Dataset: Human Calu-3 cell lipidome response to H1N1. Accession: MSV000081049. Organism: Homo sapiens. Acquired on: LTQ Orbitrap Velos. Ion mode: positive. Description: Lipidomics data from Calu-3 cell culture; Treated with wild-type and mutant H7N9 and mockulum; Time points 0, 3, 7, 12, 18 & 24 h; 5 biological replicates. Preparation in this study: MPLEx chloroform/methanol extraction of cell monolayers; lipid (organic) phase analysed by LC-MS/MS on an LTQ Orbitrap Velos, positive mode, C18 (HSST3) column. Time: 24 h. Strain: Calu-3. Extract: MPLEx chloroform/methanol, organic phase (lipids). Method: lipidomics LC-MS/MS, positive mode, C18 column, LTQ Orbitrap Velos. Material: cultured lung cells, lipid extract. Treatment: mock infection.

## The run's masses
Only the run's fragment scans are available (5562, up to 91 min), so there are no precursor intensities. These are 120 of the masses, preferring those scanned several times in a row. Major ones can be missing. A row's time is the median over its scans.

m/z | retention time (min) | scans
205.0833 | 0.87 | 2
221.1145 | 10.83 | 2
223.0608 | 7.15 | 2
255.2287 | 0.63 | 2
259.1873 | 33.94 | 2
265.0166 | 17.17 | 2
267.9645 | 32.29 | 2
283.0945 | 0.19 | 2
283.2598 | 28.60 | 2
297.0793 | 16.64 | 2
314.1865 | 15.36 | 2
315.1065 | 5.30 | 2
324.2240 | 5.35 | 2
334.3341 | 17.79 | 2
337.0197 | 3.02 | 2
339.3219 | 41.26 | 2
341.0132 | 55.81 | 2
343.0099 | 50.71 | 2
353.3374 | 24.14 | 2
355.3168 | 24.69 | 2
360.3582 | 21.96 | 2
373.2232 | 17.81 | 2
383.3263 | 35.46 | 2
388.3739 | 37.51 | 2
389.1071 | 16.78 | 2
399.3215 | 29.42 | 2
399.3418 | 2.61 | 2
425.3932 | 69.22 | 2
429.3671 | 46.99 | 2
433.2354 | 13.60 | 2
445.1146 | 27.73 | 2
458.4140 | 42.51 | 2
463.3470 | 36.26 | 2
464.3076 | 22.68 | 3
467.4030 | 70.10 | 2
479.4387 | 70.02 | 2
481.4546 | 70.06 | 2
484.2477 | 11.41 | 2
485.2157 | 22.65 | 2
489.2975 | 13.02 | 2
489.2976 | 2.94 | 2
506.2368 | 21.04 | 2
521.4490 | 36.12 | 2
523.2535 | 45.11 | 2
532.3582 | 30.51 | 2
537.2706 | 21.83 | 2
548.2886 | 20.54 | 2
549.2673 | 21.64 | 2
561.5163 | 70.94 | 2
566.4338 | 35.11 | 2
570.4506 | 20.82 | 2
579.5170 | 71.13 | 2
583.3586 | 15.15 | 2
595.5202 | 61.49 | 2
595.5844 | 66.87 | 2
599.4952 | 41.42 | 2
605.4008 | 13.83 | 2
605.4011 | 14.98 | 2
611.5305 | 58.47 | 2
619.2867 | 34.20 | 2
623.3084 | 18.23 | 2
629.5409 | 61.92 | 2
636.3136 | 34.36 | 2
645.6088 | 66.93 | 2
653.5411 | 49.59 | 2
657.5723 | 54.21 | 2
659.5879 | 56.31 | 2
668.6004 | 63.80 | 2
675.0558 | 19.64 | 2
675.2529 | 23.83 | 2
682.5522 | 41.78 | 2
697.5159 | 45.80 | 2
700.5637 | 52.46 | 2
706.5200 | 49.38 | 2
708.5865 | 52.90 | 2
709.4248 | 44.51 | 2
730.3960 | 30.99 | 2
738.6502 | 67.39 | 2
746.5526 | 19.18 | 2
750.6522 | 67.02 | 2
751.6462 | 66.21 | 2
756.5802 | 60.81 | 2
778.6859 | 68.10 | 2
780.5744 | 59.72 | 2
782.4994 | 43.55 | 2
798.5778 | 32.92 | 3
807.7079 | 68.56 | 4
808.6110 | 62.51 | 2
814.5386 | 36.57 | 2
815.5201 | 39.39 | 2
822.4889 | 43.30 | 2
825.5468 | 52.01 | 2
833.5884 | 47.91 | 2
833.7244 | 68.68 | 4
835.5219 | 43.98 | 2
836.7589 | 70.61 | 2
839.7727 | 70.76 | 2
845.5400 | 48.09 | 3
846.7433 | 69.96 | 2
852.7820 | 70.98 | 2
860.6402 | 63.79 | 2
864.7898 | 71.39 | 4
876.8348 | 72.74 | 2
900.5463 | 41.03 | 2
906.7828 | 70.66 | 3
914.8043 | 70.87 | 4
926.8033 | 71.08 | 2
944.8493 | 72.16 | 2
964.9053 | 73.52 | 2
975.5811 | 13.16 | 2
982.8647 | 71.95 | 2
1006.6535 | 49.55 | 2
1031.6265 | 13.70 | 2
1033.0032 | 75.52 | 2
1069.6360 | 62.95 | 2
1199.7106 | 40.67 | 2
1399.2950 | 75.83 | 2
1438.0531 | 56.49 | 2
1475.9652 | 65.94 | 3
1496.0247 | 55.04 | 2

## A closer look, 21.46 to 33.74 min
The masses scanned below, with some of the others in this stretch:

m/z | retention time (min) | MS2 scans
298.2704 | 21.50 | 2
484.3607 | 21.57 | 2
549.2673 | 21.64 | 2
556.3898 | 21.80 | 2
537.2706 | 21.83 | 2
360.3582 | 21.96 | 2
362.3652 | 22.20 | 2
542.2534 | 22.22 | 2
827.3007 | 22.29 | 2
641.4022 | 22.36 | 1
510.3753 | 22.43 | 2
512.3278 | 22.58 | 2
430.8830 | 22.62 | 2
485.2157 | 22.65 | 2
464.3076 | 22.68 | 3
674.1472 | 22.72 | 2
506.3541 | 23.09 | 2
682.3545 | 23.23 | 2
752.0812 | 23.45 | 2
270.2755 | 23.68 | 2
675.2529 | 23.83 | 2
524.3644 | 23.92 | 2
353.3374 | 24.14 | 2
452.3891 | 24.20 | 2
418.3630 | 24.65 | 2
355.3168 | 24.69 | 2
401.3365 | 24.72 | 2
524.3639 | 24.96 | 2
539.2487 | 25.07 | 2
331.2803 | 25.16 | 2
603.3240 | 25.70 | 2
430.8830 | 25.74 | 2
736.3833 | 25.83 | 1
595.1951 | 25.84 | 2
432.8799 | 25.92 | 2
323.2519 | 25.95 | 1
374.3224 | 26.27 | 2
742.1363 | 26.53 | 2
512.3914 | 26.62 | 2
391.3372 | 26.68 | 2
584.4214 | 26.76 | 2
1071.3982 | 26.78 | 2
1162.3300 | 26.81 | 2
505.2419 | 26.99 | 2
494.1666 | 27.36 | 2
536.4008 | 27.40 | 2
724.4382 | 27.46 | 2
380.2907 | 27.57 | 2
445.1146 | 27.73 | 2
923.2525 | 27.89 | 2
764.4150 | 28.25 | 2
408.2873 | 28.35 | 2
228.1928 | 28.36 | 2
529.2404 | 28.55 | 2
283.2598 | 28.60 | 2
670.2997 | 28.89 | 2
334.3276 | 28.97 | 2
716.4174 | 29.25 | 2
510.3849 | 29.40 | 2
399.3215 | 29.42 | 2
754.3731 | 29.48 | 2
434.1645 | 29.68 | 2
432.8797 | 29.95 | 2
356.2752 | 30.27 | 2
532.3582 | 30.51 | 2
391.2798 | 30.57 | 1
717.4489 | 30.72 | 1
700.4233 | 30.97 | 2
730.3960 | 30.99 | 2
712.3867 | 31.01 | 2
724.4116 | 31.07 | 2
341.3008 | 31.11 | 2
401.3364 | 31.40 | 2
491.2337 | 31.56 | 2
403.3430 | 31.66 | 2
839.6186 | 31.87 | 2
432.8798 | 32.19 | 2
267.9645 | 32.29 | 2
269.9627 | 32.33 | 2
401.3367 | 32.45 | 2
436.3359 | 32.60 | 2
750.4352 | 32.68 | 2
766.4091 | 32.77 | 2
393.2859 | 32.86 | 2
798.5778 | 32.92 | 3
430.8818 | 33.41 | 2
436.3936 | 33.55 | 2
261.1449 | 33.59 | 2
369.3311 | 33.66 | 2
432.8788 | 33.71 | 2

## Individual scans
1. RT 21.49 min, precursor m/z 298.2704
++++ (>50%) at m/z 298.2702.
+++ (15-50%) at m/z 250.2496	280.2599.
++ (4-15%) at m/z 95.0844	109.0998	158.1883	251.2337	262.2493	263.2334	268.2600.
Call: Neutral losses: H2O to 280.2599, CH2O to 268.2600, H2O + NH3 to 263.2334, 2 H2O to 262.2493. Formula: undetermined. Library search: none.

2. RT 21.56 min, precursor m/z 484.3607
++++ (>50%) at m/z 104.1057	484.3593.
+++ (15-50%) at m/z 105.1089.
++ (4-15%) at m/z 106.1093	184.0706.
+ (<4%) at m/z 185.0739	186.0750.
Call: Ion formula probably C24H53NO6P+. What was isolated is the M+2 isotope of that ion.

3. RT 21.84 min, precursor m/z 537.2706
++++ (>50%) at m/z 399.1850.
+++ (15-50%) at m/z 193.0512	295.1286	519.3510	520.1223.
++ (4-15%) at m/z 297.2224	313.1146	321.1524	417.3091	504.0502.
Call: Ion formula probably C29H37N4O6+.
Fragment ions:
- 399.1850 C26H25NO3+•
- 313.1146 C12H17N4O6+
- 297.2224 C21H29O+
- 295.1286 C14H19N2O5+
Candidates for C29H36N4O6 [M+H]+, with the chance of each:
- COc1ccc(C(=O)Nc2ccc3c(c2)OCC(C)N(Cc2cocn2)CC(C)C(OC)CN(C)C3=O)cc1 0.24
- none of these 0.76

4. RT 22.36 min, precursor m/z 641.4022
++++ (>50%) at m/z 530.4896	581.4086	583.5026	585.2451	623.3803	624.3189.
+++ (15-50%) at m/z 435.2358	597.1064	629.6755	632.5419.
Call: Ion formula probably C36H58NaO8+. A better scan would help confirm this. Some main peaks are unassigned, so the spectrum may be mixed.

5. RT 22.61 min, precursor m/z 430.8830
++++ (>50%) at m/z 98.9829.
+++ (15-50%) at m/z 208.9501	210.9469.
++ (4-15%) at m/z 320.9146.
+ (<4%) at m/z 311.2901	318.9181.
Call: Reads as inorganic or metal-containing ion.

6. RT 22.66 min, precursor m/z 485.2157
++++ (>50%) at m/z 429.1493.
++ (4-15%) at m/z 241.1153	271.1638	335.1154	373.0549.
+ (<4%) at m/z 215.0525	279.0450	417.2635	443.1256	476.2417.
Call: Ion formula probably C25H34NaO8+. A better scan would help confirm this.

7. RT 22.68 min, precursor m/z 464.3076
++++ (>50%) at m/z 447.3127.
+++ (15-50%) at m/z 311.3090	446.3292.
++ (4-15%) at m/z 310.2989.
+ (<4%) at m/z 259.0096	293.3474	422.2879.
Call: Ion formula probably C20H42N5O7+. Some main peaks are unassigned, so the spectrum may be mixed.

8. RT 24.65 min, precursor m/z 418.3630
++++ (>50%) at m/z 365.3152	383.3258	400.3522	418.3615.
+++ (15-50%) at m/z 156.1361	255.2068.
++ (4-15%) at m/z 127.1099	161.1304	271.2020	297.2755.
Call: Neutral losses: H2O to 400.3522, H2O + NH3 to 383.3258. Formula candidates: C22H48N3O4+, score 0.38. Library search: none.

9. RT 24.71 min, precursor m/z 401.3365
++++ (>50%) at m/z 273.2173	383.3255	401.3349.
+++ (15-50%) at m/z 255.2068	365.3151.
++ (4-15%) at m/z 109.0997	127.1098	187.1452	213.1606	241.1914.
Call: Neutral losses: H2O to 383.3255, 2 H2O to 365.3151. Formula candidates: C22H45N2O4+, score 0.77. The first would be C22H44N2O4 as [M+H]+. If C22H45N2O4+: fragments: 383.3255 C22H43N2O3+, 365.3151 C22H41N2O2+, 273.2173 C14H29N2O3+, 255.2068 C14H27N2O2+, 241.1914 C13H25N2O2+, 213.1606 C11H21N2O2+. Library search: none.

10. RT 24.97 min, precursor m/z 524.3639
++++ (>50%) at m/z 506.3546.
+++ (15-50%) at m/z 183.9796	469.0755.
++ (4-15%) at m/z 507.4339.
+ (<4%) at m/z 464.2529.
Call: Neutral losses: H2O to 506.3546. Formula candidates: C26H56NO5P2+, score 0.09. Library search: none.

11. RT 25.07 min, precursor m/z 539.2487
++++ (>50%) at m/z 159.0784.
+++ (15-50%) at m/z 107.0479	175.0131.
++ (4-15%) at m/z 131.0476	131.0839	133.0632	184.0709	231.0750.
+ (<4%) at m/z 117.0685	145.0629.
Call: [M+Na]+ of C29H35F3N2O3, probably Siponimod, CCc1cc(C(C)=NOCc2ccc(C3CCCCC3)c(C(F)(F)F)c2)ccc1CN1CC(C(=O)O)C1. A better scan would help confirm this.
Fragment ions:
- 133.0632 C7H10NaO+
Candidates for C29H35F3N2O3 [M+Na]+, with the chance of each:
- Siponimod, CCc1cc(C(C)=NOCc2ccc(C3CCCCC3)c(C(F)(F)F)c2)ccc1CN1CC(C(=O)O)C1 0.87
- none of these 0.13

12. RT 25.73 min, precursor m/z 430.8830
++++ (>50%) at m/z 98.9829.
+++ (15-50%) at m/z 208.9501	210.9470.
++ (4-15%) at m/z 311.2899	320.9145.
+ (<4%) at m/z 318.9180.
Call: Reads as inorganic or metal-containing ion.

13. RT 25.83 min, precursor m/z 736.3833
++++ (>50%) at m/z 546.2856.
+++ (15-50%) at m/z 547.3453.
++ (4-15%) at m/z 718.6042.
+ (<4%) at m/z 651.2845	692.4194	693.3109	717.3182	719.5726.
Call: Formula candidates: C45H54NO8+, score 0.18. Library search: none.

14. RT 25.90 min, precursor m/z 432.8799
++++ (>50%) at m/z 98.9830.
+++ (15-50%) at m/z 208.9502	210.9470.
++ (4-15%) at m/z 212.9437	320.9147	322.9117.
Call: Reads as inorganic or metal-containing ion.

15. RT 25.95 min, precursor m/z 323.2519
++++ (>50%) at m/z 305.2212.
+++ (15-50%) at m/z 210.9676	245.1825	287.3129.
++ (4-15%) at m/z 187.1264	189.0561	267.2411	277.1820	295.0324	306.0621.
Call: Formula: undetermined. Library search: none.

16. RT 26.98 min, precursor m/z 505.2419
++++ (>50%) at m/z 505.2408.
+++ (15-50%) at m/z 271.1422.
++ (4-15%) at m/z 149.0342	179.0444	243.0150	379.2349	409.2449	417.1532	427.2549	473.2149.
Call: Neutral losses: CH4O to 473.2149. Formula: undetermined. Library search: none.

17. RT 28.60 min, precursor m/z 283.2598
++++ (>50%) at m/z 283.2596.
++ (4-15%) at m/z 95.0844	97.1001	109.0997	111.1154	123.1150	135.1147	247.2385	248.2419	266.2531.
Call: Neutral losses: 2 H2O to 247.2385. Formula: undetermined. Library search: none.

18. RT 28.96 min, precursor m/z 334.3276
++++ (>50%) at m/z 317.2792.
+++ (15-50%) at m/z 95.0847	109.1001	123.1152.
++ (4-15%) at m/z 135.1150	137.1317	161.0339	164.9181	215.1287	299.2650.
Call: Small ions: 95.0847 C7H11+. Formula: undetermined. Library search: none.

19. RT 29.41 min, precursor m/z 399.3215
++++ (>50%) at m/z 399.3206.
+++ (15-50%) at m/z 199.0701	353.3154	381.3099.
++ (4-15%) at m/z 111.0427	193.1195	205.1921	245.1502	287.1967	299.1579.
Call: Neutral losses: H2O to 381.3099, CH2O2 to 353.3154. Formula: undetermined. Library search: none.

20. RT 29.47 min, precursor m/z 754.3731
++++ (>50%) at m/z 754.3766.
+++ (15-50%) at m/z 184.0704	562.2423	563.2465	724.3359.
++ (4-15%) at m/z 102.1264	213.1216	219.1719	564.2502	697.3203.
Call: Formula C41H48FN7O6 ([M+H]+), rings plus double bonds: 21. No structure assigned.
Fragment ions:
- 754.3766 C41H49FN7O6+ (precursor)
- 724.3359 C40H45FN6O6+•
- 219.1719 C8H20FN6+
- 213.1216 C8H15N5O2+•

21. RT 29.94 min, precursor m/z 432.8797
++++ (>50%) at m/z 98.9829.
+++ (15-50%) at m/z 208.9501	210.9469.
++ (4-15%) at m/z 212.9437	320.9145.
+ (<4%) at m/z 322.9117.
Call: Reads as inorganic or metal-containing ion.

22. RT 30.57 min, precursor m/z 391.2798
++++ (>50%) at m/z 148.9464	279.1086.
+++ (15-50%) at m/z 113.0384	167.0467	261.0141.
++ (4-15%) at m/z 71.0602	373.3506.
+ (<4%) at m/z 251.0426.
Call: Small ions: 113.0384 C9H5+, 71.0602 C3H7N2+. Formula: undetermined. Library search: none.

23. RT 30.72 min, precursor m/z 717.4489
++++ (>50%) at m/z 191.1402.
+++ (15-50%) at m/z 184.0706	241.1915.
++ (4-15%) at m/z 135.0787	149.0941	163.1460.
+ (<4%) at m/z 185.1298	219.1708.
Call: Formula candidates: C46H62NaO5+, score 0.09. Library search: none.

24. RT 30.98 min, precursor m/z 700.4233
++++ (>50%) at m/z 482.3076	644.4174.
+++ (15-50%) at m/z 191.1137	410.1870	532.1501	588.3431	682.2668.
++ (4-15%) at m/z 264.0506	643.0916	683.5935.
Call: Formula: undetermined. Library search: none.

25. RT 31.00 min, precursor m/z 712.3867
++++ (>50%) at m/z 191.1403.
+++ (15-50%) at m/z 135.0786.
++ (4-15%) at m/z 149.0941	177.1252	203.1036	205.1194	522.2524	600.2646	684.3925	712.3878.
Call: Formula candidates: C34H59NNaO13+, score 0.10. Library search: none.

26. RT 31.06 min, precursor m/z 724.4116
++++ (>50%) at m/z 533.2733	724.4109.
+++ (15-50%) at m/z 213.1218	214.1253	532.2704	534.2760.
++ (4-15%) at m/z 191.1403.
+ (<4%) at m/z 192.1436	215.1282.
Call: Ion formula probably C42H57N3NaO6+. What was isolated is the M+2 isotope of that ion.

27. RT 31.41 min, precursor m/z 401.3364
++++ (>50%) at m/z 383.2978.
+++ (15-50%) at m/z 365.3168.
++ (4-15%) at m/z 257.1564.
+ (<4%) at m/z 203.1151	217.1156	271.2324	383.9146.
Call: Ion formula probably C22H45N2O4+. A better scan would help confirm this. Some main peaks are unassigned, so the spectrum may be mixed.

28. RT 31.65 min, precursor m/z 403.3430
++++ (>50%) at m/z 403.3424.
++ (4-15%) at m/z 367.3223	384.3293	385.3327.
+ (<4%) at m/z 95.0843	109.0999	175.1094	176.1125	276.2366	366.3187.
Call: Neutral losses: H2O to 385.3327, 2 H2O to 367.3223. Formula: undetermined. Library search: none.

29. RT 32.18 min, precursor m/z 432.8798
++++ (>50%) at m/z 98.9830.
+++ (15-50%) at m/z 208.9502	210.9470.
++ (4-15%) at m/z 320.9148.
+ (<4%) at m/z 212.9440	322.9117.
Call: Reads as inorganic or metal-containing ion.

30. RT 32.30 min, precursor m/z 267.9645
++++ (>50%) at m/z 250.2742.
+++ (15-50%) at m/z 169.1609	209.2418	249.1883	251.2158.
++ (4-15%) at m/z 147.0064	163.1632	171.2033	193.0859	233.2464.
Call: Reads as inorganic or metal-containing ion. A better scan would help confirm this.

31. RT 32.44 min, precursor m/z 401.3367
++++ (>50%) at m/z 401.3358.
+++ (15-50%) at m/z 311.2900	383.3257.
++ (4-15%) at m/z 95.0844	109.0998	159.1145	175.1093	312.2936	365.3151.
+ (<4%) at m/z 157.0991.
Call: Neutral losses: H2O to 383.3257, 2 H2O to 365.3151. Formula: undetermined. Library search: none.

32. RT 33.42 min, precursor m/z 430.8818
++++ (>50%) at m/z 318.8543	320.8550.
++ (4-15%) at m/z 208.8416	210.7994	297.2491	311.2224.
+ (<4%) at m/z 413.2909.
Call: Reads as inorganic or metal-containing ion. A better scan would help confirm this.

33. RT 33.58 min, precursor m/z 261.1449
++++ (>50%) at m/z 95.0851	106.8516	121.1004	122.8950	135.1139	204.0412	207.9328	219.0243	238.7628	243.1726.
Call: Ion formula probably C11H21N2O5+. The call may need more than this one scan.

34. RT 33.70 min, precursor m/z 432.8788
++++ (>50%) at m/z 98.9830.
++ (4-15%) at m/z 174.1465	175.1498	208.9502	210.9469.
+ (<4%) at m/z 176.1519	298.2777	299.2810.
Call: Reads as inorganic or metal-containing ion.

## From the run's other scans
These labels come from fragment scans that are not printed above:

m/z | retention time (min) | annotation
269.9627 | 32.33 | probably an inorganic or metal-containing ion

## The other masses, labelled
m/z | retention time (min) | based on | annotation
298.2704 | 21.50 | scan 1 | no label
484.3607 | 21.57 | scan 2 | perhaps an isotope peak of C24H53NO6P+
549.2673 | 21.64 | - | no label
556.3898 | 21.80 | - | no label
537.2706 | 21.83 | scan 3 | tentatively C29H37N4O6+
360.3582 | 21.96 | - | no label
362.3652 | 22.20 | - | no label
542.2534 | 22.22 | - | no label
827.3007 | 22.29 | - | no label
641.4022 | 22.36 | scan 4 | tentatively C36H58NaO8+ (the spectrum may be mixed)
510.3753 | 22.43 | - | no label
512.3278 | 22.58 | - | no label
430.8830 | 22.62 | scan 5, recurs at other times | probably an inorganic or metal-containing ion (perhaps background, or a peak's tail)
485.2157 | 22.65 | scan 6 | tentatively C25H34NaO8+
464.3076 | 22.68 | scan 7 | tentatively C20H42N5O7+ (the spectrum may be mixed)
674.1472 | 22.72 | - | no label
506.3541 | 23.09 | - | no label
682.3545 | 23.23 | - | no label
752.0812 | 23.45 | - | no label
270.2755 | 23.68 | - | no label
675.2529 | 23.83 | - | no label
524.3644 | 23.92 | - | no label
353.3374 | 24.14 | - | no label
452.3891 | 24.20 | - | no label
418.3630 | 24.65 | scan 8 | no label
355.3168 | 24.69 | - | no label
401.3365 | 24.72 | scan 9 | no label
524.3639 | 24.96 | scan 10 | no label
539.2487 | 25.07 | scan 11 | likely Siponimod, C29H35F3N2O3 [M+Na]+
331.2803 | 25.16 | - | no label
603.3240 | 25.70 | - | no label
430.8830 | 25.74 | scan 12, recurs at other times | probably an inorganic or metal-containing ion (perhaps background, or a peak's tail)
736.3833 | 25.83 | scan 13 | no label
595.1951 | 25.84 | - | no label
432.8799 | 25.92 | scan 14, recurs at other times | probably an inorganic or metal-containing ion (perhaps background, or a peak's tail)
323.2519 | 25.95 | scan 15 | no label
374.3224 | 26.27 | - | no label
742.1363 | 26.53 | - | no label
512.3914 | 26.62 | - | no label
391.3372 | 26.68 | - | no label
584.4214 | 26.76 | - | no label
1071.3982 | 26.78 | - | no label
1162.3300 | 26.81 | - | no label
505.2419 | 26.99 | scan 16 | no label
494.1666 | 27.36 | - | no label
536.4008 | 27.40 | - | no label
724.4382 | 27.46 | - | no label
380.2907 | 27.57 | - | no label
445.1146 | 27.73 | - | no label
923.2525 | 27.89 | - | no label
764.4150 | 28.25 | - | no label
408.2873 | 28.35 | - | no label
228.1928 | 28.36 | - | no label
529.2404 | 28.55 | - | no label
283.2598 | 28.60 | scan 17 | no label
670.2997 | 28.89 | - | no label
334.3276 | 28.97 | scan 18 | no label
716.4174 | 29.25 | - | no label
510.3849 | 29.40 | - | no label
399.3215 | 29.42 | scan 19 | no label
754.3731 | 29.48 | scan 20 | probably C41H48FN7O6 [M+H]+
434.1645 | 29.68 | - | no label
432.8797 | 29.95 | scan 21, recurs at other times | probably an inorganic or metal-containing ion (perhaps background, or a peak's tail)
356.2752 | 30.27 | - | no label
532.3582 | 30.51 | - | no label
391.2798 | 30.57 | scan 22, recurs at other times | no label (perhaps background, or a peak's tail)
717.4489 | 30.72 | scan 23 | no label
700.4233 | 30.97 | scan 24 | no label
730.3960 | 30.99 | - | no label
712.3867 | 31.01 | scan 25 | no label
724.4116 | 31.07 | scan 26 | perhaps an isotope peak of C42H57N3NaO6+
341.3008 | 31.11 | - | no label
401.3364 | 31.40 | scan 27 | tentatively C22H45N2O4+ (the spectrum may be mixed)
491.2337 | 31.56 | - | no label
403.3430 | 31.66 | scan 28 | no label
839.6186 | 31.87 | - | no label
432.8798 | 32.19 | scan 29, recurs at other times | probably an inorganic or metal-containing ion (perhaps background, or a peak's tail)
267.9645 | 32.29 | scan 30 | probably an inorganic or metal-containing ion
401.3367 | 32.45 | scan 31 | no label
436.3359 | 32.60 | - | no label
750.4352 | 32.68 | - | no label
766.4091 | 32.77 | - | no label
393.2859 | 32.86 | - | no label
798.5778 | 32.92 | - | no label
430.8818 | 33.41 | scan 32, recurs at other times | probably an inorganic or metal-containing ion (perhaps background, or a peak's tail)
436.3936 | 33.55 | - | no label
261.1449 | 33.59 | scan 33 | tentatively C11H21N2O5+
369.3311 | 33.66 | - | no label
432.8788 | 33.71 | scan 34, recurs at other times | probably an inorganic or metal-containing ion (perhaps background, or a peak's tail)